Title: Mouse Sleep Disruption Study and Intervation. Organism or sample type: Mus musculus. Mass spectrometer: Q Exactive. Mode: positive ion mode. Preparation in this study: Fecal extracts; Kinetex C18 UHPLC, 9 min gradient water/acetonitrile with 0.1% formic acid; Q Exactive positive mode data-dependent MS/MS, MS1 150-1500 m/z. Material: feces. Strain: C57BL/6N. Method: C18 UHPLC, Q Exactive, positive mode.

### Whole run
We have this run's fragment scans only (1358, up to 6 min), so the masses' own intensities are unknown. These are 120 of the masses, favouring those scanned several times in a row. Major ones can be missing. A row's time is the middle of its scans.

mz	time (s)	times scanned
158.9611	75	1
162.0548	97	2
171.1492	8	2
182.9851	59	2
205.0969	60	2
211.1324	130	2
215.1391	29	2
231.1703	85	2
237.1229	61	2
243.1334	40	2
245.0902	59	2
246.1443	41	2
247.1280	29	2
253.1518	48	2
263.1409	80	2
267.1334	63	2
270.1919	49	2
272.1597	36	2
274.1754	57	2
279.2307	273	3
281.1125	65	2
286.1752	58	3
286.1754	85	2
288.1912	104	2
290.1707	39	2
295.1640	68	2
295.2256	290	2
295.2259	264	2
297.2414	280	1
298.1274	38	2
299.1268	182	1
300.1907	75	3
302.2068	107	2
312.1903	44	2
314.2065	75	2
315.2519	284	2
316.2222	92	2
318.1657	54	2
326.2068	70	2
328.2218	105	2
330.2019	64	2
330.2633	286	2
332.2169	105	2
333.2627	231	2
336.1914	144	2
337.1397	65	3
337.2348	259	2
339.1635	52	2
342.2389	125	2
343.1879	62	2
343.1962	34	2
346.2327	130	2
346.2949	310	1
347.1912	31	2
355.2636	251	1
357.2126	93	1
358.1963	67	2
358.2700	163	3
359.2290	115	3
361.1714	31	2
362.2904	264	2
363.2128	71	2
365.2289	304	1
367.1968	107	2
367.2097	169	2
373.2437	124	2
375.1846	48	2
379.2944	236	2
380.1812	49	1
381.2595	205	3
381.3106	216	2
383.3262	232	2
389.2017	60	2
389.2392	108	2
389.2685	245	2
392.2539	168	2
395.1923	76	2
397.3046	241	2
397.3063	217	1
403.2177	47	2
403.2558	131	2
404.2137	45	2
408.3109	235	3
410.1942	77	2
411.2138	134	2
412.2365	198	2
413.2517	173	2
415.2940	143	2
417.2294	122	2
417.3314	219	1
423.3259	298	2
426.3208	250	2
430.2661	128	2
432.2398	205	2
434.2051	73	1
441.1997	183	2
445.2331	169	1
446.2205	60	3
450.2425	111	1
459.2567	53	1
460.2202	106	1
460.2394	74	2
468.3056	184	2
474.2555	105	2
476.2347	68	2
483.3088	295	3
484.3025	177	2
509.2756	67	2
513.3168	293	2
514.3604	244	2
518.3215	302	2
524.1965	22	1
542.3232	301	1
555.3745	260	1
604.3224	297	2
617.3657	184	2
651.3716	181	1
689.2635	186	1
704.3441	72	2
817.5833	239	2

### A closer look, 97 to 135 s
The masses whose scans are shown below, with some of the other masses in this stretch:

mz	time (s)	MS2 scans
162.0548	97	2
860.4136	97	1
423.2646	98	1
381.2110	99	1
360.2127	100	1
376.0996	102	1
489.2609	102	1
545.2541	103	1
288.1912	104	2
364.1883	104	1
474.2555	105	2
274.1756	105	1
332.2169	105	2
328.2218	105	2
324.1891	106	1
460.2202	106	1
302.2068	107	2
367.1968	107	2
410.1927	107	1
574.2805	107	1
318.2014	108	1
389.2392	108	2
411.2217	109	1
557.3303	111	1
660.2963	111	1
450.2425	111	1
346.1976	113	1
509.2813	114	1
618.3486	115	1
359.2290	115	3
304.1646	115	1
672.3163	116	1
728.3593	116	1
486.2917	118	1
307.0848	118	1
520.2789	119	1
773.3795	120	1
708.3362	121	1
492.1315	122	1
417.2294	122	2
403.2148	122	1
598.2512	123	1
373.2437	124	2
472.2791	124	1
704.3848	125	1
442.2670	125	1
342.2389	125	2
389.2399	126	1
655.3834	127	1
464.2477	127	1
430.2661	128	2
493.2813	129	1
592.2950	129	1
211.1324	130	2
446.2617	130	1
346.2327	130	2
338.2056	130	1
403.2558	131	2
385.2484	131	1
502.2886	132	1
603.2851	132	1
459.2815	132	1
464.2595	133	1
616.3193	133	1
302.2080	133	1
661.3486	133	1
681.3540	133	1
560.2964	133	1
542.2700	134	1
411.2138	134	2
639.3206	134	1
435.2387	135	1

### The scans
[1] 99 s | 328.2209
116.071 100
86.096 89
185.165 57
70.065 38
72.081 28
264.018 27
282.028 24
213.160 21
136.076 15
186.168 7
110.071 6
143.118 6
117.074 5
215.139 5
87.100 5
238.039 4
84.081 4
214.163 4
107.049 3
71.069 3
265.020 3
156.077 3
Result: Ion C16H30N3O4+, likely [M+H]+ of C16H29N3O4; structure open. Estimated probability 0.96. Class: Carboxylic acids and derivatives.
Possible structures for C16H29N3O4 [M+H]+ (probability): 0.10 Ile-Val-Pro, CCC(C)C(N)C(=O)NC(C(=O)N1CCCC1C(=O)O)C(C)C; 0.08 Val-Ile-Pro, CCC(C)C(NC(=O)C(N)C(C)C)C(=O)N1CCCC1C(=O)O; 0.06 Leu-Val-Pro, CC(C)CC(N)C(=O)NC(C(=O)N1CCCC1C(=O)O)C(C)C; 0.04 Val-Leu-Pro, CC(C)CC(NC(=O)C(N)C(C)C)C(=O)N1CCCC1C(=O)O; 0.72 none of these
Assigned peaks: m/z 70.065 C4H8N+; m/z 72.081 C4H10N+; m/z 86.096 C5H12N+; m/z 110.071 C5H8N3+; m/z 116.071 C5H10NO2+; m/z 136.076 C8H10NO+; m/z 143.118 C7H15N2O+; m/z 185.165 C10H21N2O+; m/z 213.160 C11H21N2O2+; m/z 215.139 C10H19N2O3+

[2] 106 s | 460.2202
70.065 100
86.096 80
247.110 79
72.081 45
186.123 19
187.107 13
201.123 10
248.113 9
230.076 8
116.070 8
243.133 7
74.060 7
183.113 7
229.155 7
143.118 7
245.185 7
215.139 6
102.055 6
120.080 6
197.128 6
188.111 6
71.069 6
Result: Ion C19H34N5O6S+, likely [M+H]+ of C19H33N5O6S; structure open. Estimated probability 0.88.
Possible structures for C19H33N5O6S [M+H]+ (probability): 0.18 CSCCC(NC(=O)C1CCCN1C(=O)C(NC(=O)C(N)CC(N)=O)C(C)C)C(=O)O (in silico); 0.82 none of these
Assigned peaks: m/z 70.065 C4H8N+; m/z 72.081 C4H10N+; m/z 74.060 C3H8NO+; m/z 86.096 C5H12N+; m/z 102.055 C4H8NO2+; m/z 116.070 C5H10NO2+; m/z 120.080 C8H10N+; m/z 143.118 C7H15N2O+; m/z 183.113 C9H15N2O2+; m/z 186.123 C8H16N3O2+; m/z 187.107 C8H15N2O3+; m/z 197.128 C10H17N2O2+; m/z 201.123 C9H17N2O3+; m/z 215.139 C10H19N2O3+; m/z 229.155 C11H21N2O3+; m/z 230.076 C8H12N3O5+; m/z 243.133 C11H19N2O4+; m/z 245.185 C12H25N2O3+

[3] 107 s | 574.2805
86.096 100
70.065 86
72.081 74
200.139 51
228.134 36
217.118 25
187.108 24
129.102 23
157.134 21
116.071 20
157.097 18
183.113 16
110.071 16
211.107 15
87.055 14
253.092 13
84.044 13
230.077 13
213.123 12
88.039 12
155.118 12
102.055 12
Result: Ion C23H40N7O10+, likely [M+H]+ of C23H39N7O10; structure open. Estimated probability 0.77.
Assigned peaks: m/z 70.065 C4H8N+; m/z 72.081 C4H10N+; m/z 84.044 C4H6NO+; m/z 86.096 C5H12N+; m/z 87.055 C3H7N2O+; m/z 88.039 C3H6NO2+; m/z 102.055 C4H8NO2+; m/z 110.071 C5H8N3+; m/z 116.071 C5H10NO2+; m/z 129.102 C6H13N2O+; m/z 155.118 C8H15N2O+; m/z 157.097 C7H13N2O2+; m/z 157.134 C8H17N2O+; m/z 183.113 C9H15N2O2+; m/z 187.108 C8H15N2O3+; m/z 200.139 C9H18N3O2+; m/z 211.107 C10H15N2O3+; m/z 213.123 C10H17N2O3+; m/z 228.134 C10H18N3O3+

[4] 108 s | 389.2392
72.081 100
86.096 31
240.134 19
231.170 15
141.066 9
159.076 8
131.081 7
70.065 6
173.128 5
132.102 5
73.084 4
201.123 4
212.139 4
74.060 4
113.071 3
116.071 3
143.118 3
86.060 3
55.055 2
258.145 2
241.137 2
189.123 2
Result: Ion C17H33N4O6+, likely [M+H]+ of C17H32N4O6; structure open. A better scan would help confirm this. Estimated probability 0.91.
Assigned peaks: m/z 70.065 C4H8N+; m/z 72.081 C4H10N+; m/z 86.096 C5H12N+; m/z 131.081 C5H11N2O2+; m/z 132.102 C6H14NO2+; m/z 141.066 C6H9N2O2+; m/z 159.076 C6H11N2O3+; m/z 173.128 C8H17N2O2+; m/z 231.170 C11H23N2O3+; m/z 240.134 C11H18N3O3+

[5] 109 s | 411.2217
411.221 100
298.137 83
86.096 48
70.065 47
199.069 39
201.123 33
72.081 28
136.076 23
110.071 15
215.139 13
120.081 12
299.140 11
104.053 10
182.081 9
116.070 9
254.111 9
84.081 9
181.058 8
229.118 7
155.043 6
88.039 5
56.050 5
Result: Appears at about the same time as scan 4, and the two masses fit one molecule, C17H32N4O6, as [M+H]+ there and [M+Na]+ here. Going by this scan only: Tentative composition C19H31N4O6+. Another ion of the same compound would help confirm this. Estimated probability 0.64.
Assigned peaks: m/z 56.050 C3H6N+; m/z 70.065 C4H8N+; m/z 72.081 C4H10N+; m/z 84.081 C5H10N+; m/z 86.096 C5H12N+; m/z 88.039 C3H6NO2+; m/z 110.071 C5H8N3+; m/z 116.070 C5H10NO2+; m/z 120.081 C8H10N+; m/z 136.076 C8H10NO+; m/z 182.081 C9H12NO3+; m/z 201.123 C9H17N2O3+; m/z 215.139 C10H19N2O3+; m/z 229.118 C10H17N2O4+; m/z 411.221 C19H31N4O6+ precursor

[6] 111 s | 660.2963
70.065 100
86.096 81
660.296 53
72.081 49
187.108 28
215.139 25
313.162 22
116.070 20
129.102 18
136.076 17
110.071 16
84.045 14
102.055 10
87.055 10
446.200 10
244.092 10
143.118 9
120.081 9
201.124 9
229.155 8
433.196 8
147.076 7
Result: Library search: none. Formula: undetermined. Small ions: 147.076 C5H11N2O3+, 120.081 C8H10N+, 116.070 C5H10NO2+, 102.055 C4H8NO2+, 87.055 C3H7N2O+, 86.096 C5H12N+, 84.045 C4H6NO+, 72.081 C4H10N+, 70.065 C4H8N+. Possible markers: 86.096 (leucine or isoleucine immonium), 70.065 (proline immonium).

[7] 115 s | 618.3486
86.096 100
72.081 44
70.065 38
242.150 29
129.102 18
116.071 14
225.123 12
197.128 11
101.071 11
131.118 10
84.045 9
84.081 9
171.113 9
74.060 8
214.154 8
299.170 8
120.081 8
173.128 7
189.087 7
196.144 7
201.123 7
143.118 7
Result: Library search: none. Formula: undetermined. Small ions: 143.118 C7H15N2O+, 120.081 C8H10N+, 116.071 C5H10NO2+, 101.071 C4H9N2O+, 86.096 C5H12N+, 84.081 C5H10N+, 84.045 C4H6NO+, 74.060 C3H8NO+, 72.081 C4H10N+, 70.065 C4H8N+. Possible markers: 86.096 (leucine or isoleucine immonium), 70.065 (proline immonium).

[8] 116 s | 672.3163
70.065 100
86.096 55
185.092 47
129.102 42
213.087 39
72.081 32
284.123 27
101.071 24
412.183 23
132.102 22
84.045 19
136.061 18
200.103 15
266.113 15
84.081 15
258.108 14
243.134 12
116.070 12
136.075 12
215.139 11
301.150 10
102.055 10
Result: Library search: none. Formula: undetermined. Small ions: 116.070 C5H10NO2+, 102.055 C4H8NO2+, 101.071 C4H9N2O+, 86.096 C5H12N+, 84.081 C5H10N+, 84.045 C4H6NO+, 72.081 C4H10N+, 70.065 C4H8N+. Possible markers: 86.096 (leucine or isoleucine immonium), 84.045 (glutamate or glutamine fragment), 70.065 (proline immonium).

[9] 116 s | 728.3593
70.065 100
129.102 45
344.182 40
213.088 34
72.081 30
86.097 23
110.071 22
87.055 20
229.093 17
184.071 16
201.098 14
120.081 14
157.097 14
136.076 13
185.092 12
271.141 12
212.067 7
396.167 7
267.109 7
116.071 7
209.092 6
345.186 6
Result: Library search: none. Formula: undetermined. Small ions: 136.076 C8H10NO+, 120.081 C8H10N+, 116.071 C5H10NO2+, 87.055 C3H7N2O+, 86.097 C5H12N+, 72.081 C4H10N+, 70.065 C4H8N+. Possible markers: 70.065 (proline immonium).

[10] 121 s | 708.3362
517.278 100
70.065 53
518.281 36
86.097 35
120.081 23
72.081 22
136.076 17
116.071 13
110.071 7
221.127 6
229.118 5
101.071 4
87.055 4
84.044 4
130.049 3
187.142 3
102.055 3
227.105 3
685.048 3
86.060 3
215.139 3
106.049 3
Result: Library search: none. Formula: undetermined. Small ions: 120.081 C8H10N+, 116.071 C5H10NO2+, 86.097 C5H12N+, 72.081 C4H10N+, 70.065 C4H8N+. Possible markers: 120.081 (phenylalanine immonium), 86.097 (leucine or isoleucine immonium), 70.065 (proline immonium).

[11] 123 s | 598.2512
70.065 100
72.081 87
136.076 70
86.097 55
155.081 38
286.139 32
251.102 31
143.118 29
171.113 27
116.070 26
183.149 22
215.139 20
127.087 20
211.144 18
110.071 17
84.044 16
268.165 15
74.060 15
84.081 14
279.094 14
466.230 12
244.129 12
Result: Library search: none. Formula: undetermined. Small ions: 116.070 C5H10NO2+, 86.097 C5H12N+, 84.081 C5H10N+, 84.044 C4H6NO+, 74.060 C3H8NO+, 72.081 C4H10N+, 70.065 C4H8N+. Possible markers: 86.097 (leucine or isoleucine immonium), 84.044 (glutamate or glutamine fragment), 70.065 (proline immonium).

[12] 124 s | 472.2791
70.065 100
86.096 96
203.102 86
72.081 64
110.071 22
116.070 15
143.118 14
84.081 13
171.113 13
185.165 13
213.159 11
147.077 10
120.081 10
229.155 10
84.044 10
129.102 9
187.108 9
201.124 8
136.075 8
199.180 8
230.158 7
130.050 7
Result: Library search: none. Ranked ion formulas (unconfirmed): C26H38N3O5+, score 0.10. Small ions: 130.050 C5H8NO3+, 120.081 C8H10N+, 116.070 C5H10NO2+, 86.096 C5H12N+, 84.081 C5H10N+, 84.044 C4H6NO+, 72.081 C4H10N+, 70.065 C4H8N+. Possible markers: 86.096 (leucine or isoleucine immonium), 70.065 (proline immonium).

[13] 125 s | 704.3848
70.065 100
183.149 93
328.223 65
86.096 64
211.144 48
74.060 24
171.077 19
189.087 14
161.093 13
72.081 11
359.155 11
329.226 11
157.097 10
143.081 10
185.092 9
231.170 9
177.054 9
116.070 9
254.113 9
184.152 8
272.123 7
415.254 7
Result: Tentative composition C30H54N7O12+. Estimated probability 0.68.
Assigned peaks: m/z 70.065 C4H8N+; m/z 72.081 C4H10N+; m/z 74.060 C3H8NO+; m/z 86.096 C5H12N+; m/z 116.070 C5H10NO2+; m/z 143.081 C6H11N2O2+; m/z 157.097 C7H13N2O2+; m/z 161.093 C6H13N2O3+; m/z 171.077 C7H11N2O3+; m/z 177.054 C10H9O3+; m/z 183.149 C10H19N2O+; m/z 185.092 C8H13N2O3+; m/z 189.087 C7H13N2O4+; m/z 211.144 C11H19N2O2+; m/z 231.170 C11H23N2O3+; m/z 254.113 C11H16N3O4+

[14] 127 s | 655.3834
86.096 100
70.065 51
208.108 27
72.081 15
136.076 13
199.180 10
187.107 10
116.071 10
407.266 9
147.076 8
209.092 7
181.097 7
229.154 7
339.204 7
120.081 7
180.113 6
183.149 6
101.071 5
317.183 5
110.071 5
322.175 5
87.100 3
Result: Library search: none. Formula: undetermined. Small ions: 147.076 C5H11N2O3+, 120.081 C8H10N+, 116.071 C5H10NO2+, 101.071 C4H9N2O+, 86.096 C5H12N+, 72.081 C4H10N+, 70.065 C4H8N+. Possible markers: 86.096 (leucine or isoleucine immonium), 70.065 (proline immonium).

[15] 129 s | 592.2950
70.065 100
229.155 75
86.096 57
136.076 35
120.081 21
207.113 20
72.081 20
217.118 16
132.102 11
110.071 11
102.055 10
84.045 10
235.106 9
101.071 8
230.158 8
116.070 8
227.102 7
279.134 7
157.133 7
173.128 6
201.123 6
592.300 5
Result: Tentative composition C26H43N5NaO9+. Another ion of the same compound would help confirm this. Estimated probability 0.65.
Assigned peaks: m/z 70.065 C4H8N+; m/z 72.081 C4H10N+; m/z 84.045 C4H6NO+; m/z 86.096 C5H12N+; m/z 101.071 C4H9N2O+; m/z 102.055 C4H8NO2+; m/z 110.071 C5H8N3+; m/z 116.070 C5H10NO2+; m/z 120.081 C8H10N+; m/z 132.102 C6H14NO2+; m/z 136.076 C8H10NO+; m/z 157.133 C8H17N2O+; m/z 173.128 C8H17N2O2+; m/z 201.123 C9H17N2O3+; m/z 207.113 C11H15N2O2+; m/z 217.118 C9H17N2O4+; m/z 227.102 C10H15N2O4+; m/z 592.300 C26H43N5NaO9+ precursor

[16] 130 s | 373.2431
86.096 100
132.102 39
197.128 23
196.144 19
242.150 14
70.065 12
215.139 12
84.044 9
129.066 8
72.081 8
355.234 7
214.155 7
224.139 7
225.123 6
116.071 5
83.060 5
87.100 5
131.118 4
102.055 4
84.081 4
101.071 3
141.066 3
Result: Tentatively Gln-Leu-Ile, CCC(C)C(NC(=O)C(CC(C)C)NC(=O)C(N)CCC(N)=O)C(=O)O or a related isomer (C17H32N4O5, [M+H]+). Estimated probability 0.51.
Assigned peaks: m/z 70.065 C4H8N+; m/z 72.081 C4H10N+; m/z 83.060 C4H7N2+; m/z 84.044 C4H6NO+; m/z 86.096 C5H12N+; m/z 116.071 C5H10NO2+; m/z 129.066 C5H9N2O2+; m/z 131.118 C6H15N2O+; m/z 132.102 C6H14NO2+; m/z 196.144 C10H18N3O+; m/z 197.128 C10H17N2O2+; m/z 214.155 C10H20N3O2+; m/z 215.139 C10H19N2O3+; m/z 224.139 C11H18N3O2+; m/z 225.123 C11H17N2O3+; m/z 242.150 C11H20N3O3+; m/z 355.234 C17H31N4O4+ (H2O lost)

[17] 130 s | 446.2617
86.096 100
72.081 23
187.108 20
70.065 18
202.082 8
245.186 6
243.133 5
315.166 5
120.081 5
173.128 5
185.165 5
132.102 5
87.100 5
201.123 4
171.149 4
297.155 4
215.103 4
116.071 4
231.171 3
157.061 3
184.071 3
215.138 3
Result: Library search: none. Formula: undetermined. Small ions: 86.096 C5H12N+, 72.081 C4H10N+, 70.065 C4H8N+. Possible markers: 70.065 (proline immonium).

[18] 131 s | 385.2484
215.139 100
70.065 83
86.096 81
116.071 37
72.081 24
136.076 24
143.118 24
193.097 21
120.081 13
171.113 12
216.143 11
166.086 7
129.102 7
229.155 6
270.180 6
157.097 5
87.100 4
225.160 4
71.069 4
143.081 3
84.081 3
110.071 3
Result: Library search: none. Ranked ion formulas (unconfirmed): C23H33N2O3+, score 0.50. Top candidate: [M+H]+ of C23H32N2O3. If C23H33N2O3+: peaks explained: 229.155 C11H21N2O3+, 215.139 C10H19N2O3+, 193.097 C10H13N2O2+, 171.113 C8H15N2O2+, 166.086 C9H12NO2+, 157.097 C7H13N2O2+, 143.118 C7H15N2O+, 136.076 C8H10NO+, 129.102 C6H13N2O+, 120.081 C8H10N+, 116.071 C5H10NO2+, 86.096 C5H12N+, 72.081 C4H10N+, 70.065 C4H8N+.

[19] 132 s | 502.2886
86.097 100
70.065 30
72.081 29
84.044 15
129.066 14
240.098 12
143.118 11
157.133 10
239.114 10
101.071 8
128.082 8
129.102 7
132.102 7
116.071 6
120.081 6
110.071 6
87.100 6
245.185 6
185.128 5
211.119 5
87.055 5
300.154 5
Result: Tentative composition C22H40N5O8+. Estimated probability 0.55.
Assigned peaks: m/z 70.065 C4H8N+; m/z 72.081 C4H10N+; m/z 84.044 C4H6NO+; m/z 86.097 C5H12N+; m/z 87.055 C3H7N2O+; m/z 101.071 C4H9N2O+; m/z 110.071 C5H8N3+; m/z 116.071 C5H10NO2+; m/z 120.081 C8H10N+; m/z 128.082 C5H10N3O+; m/z 129.066 C5H9N2O2+; m/z 129.102 C6H13N2O+; m/z 132.102 C6H14NO2+; m/z 143.118 C7H15N2O+; m/z 157.133 C8H17N2O+; m/z 185.128 C9H17N2O2+; m/z 211.119 C9H15N4O2+; m/z 239.114 C10H15N4O3+; m/z 240.098 C10H14N3O4+; m/z 245.185 C12H25N2O3+; m/z 300.154 C13H22N3O5+

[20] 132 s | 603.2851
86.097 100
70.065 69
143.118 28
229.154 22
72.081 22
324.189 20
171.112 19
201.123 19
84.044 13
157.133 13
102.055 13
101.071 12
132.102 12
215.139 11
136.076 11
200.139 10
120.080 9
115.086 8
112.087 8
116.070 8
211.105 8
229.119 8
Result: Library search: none. Formula: undetermined. Small ions: 120.080 C8H10N+, 116.070 C5H10NO2+, 115.086 C5H11N2O+, 102.055 C4H8NO2+, 101.071 C4H9N2O+, 86.097 C5H12N+, 84.044 C4H6NO+, 72.081 C4H10N+, 70.065 C4H8N+. Possible markers: 86.097 (leucine or isoleucine immonium), 70.065 (proline immonium).

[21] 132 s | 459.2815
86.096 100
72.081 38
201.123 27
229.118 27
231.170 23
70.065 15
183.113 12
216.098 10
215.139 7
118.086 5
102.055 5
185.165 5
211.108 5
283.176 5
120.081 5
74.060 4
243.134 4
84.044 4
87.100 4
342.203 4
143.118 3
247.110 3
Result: Tentative composition C21H39N4O7+. Estimated probability 0.70.
Assigned peaks: m/z 70.065 C4H8N+; m/z 72.081 C4H10N+; m/z 74.060 C3H8NO+; m/z 84.044 C4H6NO+; m/z 86.096 C5H12N+; m/z 102.055 C4H8NO2+; m/z 118.086 C5H12NO2+; m/z 120.081 C8H10N+; m/z 183.113 C9H15N2O2+; m/z 185.165 C10H21N2O+; m/z 201.123 C9H17N2O3+; m/z 211.108 C10H15N2O3+; m/z 215.139 C10H19N2O3+; m/z 216.098 C8H14N3O4+; m/z 229.118 C10H17N2O4+; m/z 231.170 C11H23N2O3+; m/z 243.134 C11H19N2O4+

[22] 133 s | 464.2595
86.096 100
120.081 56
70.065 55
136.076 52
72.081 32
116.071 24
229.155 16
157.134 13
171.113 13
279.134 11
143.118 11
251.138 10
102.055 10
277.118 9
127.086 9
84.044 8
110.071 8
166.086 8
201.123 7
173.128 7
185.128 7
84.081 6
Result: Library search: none. Formula: undetermined. Small ions: 157.134 C8H17N2O+, 120.081 C8H10N+, 116.071 C5H10NO2+, 102.055 C4H8NO2+, 86.096 C5H12N+, 84.081 C5H10N+, 84.044 C4H6NO+, 72.081 C4H10N+, 70.065 C4H8N+. Possible markers: 120.081 (phenylalanine immonium), 86.096 (leucine or isoleucine immonium), 70.065 (proline immonium).

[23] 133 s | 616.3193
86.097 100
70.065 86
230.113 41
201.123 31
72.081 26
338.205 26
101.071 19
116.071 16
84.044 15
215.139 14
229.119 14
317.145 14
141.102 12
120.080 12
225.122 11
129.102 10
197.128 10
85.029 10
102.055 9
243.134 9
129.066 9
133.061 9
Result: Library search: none. Formula: undetermined. Small ions: 141.102 C7H13N2O+, 129.066 C5H9N2O2+, 120.080 C8H10N+, 116.071 C5H10NO2+, 102.055 C4H8NO2+, 101.071 C4H9N2O+, 86.097 C5H12N+, 85.029 C4H5O2+, 84.044 C4H6NO+, 72.081 C4H10N+, 70.065 C4H8N+. Possible markers: 86.097 (leucine or isoleucine immonium), 70.065 (proline immonium).

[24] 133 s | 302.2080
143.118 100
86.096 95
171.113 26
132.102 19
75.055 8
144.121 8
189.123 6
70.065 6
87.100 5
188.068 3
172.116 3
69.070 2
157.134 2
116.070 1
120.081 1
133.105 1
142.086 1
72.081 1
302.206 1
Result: Ion C14H28N3O4+, likely [M+H]+ of C14H27N3O4; structure open. Estimated probability 0.99.
Possible structures for C14H27N3O4 [M+H]+ (probability): 0.17 Gly-Ile-Ile, CCC(C)C(NC(=O)C(NC(=O)CN)C(C)CC)C(=O)O; 0.05 Gly-Leu-Ile, CCC(C)C(NC(=O)C(CC(C)C)NC(=O)CN)C(=O)O; 0.04 Gly-Ile-Leu, CCC(C)C(NC(=O)CN)C(=O)NC(CC(C)C)C(=O)O; 0.74 none of these
Assigned peaks: m/z 70.065 C4H8N+; m/z 75.055 C2H7N2O+; m/z 86.096 C5H12N+; m/z 132.102 C6H14NO2+; m/z 143.118 C7H15N2O+; m/z 171.113 C8H15N2O2+; m/z 189.123 C8H17N2O3+; m/z 302.206 C14H28N3O4+ precursor

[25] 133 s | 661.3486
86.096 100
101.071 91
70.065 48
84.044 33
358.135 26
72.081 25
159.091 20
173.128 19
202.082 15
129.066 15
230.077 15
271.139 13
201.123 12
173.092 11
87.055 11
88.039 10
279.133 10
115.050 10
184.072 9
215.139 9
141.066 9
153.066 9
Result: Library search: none. Formula: undetermined. Small ions: 159.091 C10H11N2+, 129.066 C5H9N2O2+, 101.071 C4H9N2O+, 88.039 C3H6NO2+, 87.055 C3H7N2O+, 86.096 C5H12N+, 84.044 C4H6NO+, 72.081 C4H10N+, 70.065 C4H8N+. Possible markers: 159.091 (tryptophan immonium), 84.044 (glutamate or glutamine fragment), 70.065 (proline immonium).

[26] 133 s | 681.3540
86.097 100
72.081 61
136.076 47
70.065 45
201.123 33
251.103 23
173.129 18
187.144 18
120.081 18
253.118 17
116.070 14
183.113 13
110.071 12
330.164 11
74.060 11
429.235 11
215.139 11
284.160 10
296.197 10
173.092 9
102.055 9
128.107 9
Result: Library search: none. Formula: undetermined. Small ions: 120.081 C8H10N+, 116.070 C5H10NO2+, 102.055 C4H8NO2+, 86.097 C5H12N+, 74.060 C3H8NO+, 72.081 C4H10N+, 70.065 C4H8N+. Possible markers: 120.081 (phenylalanine immonium), 86.097 (leucine or isoleucine immonium), 70.065 (proline immonium).

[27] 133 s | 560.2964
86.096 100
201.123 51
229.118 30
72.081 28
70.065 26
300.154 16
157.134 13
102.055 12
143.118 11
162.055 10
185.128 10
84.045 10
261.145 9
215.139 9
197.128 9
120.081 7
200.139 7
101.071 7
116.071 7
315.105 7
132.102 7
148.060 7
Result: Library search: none. Formula: undetermined. Small ions: 120.081 C8H10N+, 116.071 C5H10NO2+, 102.055 C4H8NO2+, 101.071 C4H9N2O+, 86.096 C5H12N+, 84.045 C4H6NO+, 72.081 C4H10N+, 70.065 C4H8N+. Possible markers: 86.096 (leucine or isoleucine immonium), 70.065 (proline immonium).

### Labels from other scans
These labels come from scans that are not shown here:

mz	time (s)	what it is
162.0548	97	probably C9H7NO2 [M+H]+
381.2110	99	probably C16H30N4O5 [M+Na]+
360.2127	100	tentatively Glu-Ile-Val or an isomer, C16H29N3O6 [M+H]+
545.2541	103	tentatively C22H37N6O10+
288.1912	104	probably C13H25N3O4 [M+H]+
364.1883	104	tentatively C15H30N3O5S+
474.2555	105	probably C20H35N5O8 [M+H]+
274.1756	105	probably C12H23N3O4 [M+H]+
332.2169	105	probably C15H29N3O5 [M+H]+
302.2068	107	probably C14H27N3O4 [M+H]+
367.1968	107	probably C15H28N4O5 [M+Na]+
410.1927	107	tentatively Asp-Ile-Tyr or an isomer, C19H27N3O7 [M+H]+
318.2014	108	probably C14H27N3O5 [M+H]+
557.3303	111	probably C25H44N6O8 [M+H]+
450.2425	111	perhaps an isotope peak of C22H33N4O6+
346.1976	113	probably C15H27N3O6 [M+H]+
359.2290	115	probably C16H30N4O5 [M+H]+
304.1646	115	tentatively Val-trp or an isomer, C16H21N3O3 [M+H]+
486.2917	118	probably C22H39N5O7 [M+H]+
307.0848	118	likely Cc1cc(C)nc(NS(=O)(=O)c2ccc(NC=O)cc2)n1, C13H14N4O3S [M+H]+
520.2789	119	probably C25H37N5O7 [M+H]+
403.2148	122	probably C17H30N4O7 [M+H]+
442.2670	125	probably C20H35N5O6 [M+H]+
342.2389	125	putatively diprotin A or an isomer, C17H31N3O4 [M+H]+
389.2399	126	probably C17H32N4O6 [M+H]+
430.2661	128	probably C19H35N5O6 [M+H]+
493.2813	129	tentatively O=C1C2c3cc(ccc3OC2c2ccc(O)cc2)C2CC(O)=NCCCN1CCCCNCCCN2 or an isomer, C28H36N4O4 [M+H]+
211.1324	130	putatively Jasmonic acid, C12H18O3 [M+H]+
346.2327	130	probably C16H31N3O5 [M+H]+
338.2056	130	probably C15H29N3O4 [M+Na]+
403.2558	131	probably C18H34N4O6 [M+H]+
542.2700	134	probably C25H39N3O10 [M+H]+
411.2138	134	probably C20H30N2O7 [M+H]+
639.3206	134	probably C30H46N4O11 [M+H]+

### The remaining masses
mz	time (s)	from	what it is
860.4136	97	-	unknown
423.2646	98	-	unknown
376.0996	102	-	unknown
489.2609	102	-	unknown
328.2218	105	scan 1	probably C16H29N3O4 [M+H]+
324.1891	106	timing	probably [M+Na]+ of the molecule that gives 302.2068 (C14H27N3O4)
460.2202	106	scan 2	probably C19H33N5O6S [M+H]+
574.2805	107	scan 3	probably C23H39N7O10 [M+H]+
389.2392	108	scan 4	probably C17H32N4O6 [M+H]+
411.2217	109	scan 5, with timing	tentatively C19H31N4O6+, though it may just be [M+Na]+ of the molecule that gives 389.2392 (C17H32N4O6)
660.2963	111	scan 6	unknown
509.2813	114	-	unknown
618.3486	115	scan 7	unknown
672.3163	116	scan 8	unknown
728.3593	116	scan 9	unknown
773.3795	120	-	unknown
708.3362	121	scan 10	unknown
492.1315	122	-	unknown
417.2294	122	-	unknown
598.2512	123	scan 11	unknown
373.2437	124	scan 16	tentatively Gln-Leu-Ile or an isomer, C17H32N4O5 [M+H]+
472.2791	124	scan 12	unknown
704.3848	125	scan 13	tentatively C30H54N7O12+
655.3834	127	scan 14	unknown
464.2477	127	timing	probably [M+Na]+ of the molecule that gives 442.2670 (C20H35N5O6)
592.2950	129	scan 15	tentatively C26H43N5NaO9+
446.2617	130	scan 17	unknown
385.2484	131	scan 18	unknown
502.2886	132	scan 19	tentatively C22H40N5O8+
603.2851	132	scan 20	unknown
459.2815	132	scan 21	tentatively C21H39N4O7+
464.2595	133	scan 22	unknown
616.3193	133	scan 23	unknown
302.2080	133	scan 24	probably C14H27N3O4 [M+H]+
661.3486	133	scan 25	unknown
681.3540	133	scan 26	unknown
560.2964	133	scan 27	unknown
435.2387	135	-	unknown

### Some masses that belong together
- At 107 s, 2 masses probably come from one molecule, C14H27N3O4: 302.2068 [M+H]+ and 324.1891 [M+Na]+.
- At 125 s, 2 masses probably come from one molecule, C20H35N5O6: 442.2670 [M+H]+ and 464.2477 [M+Na]+.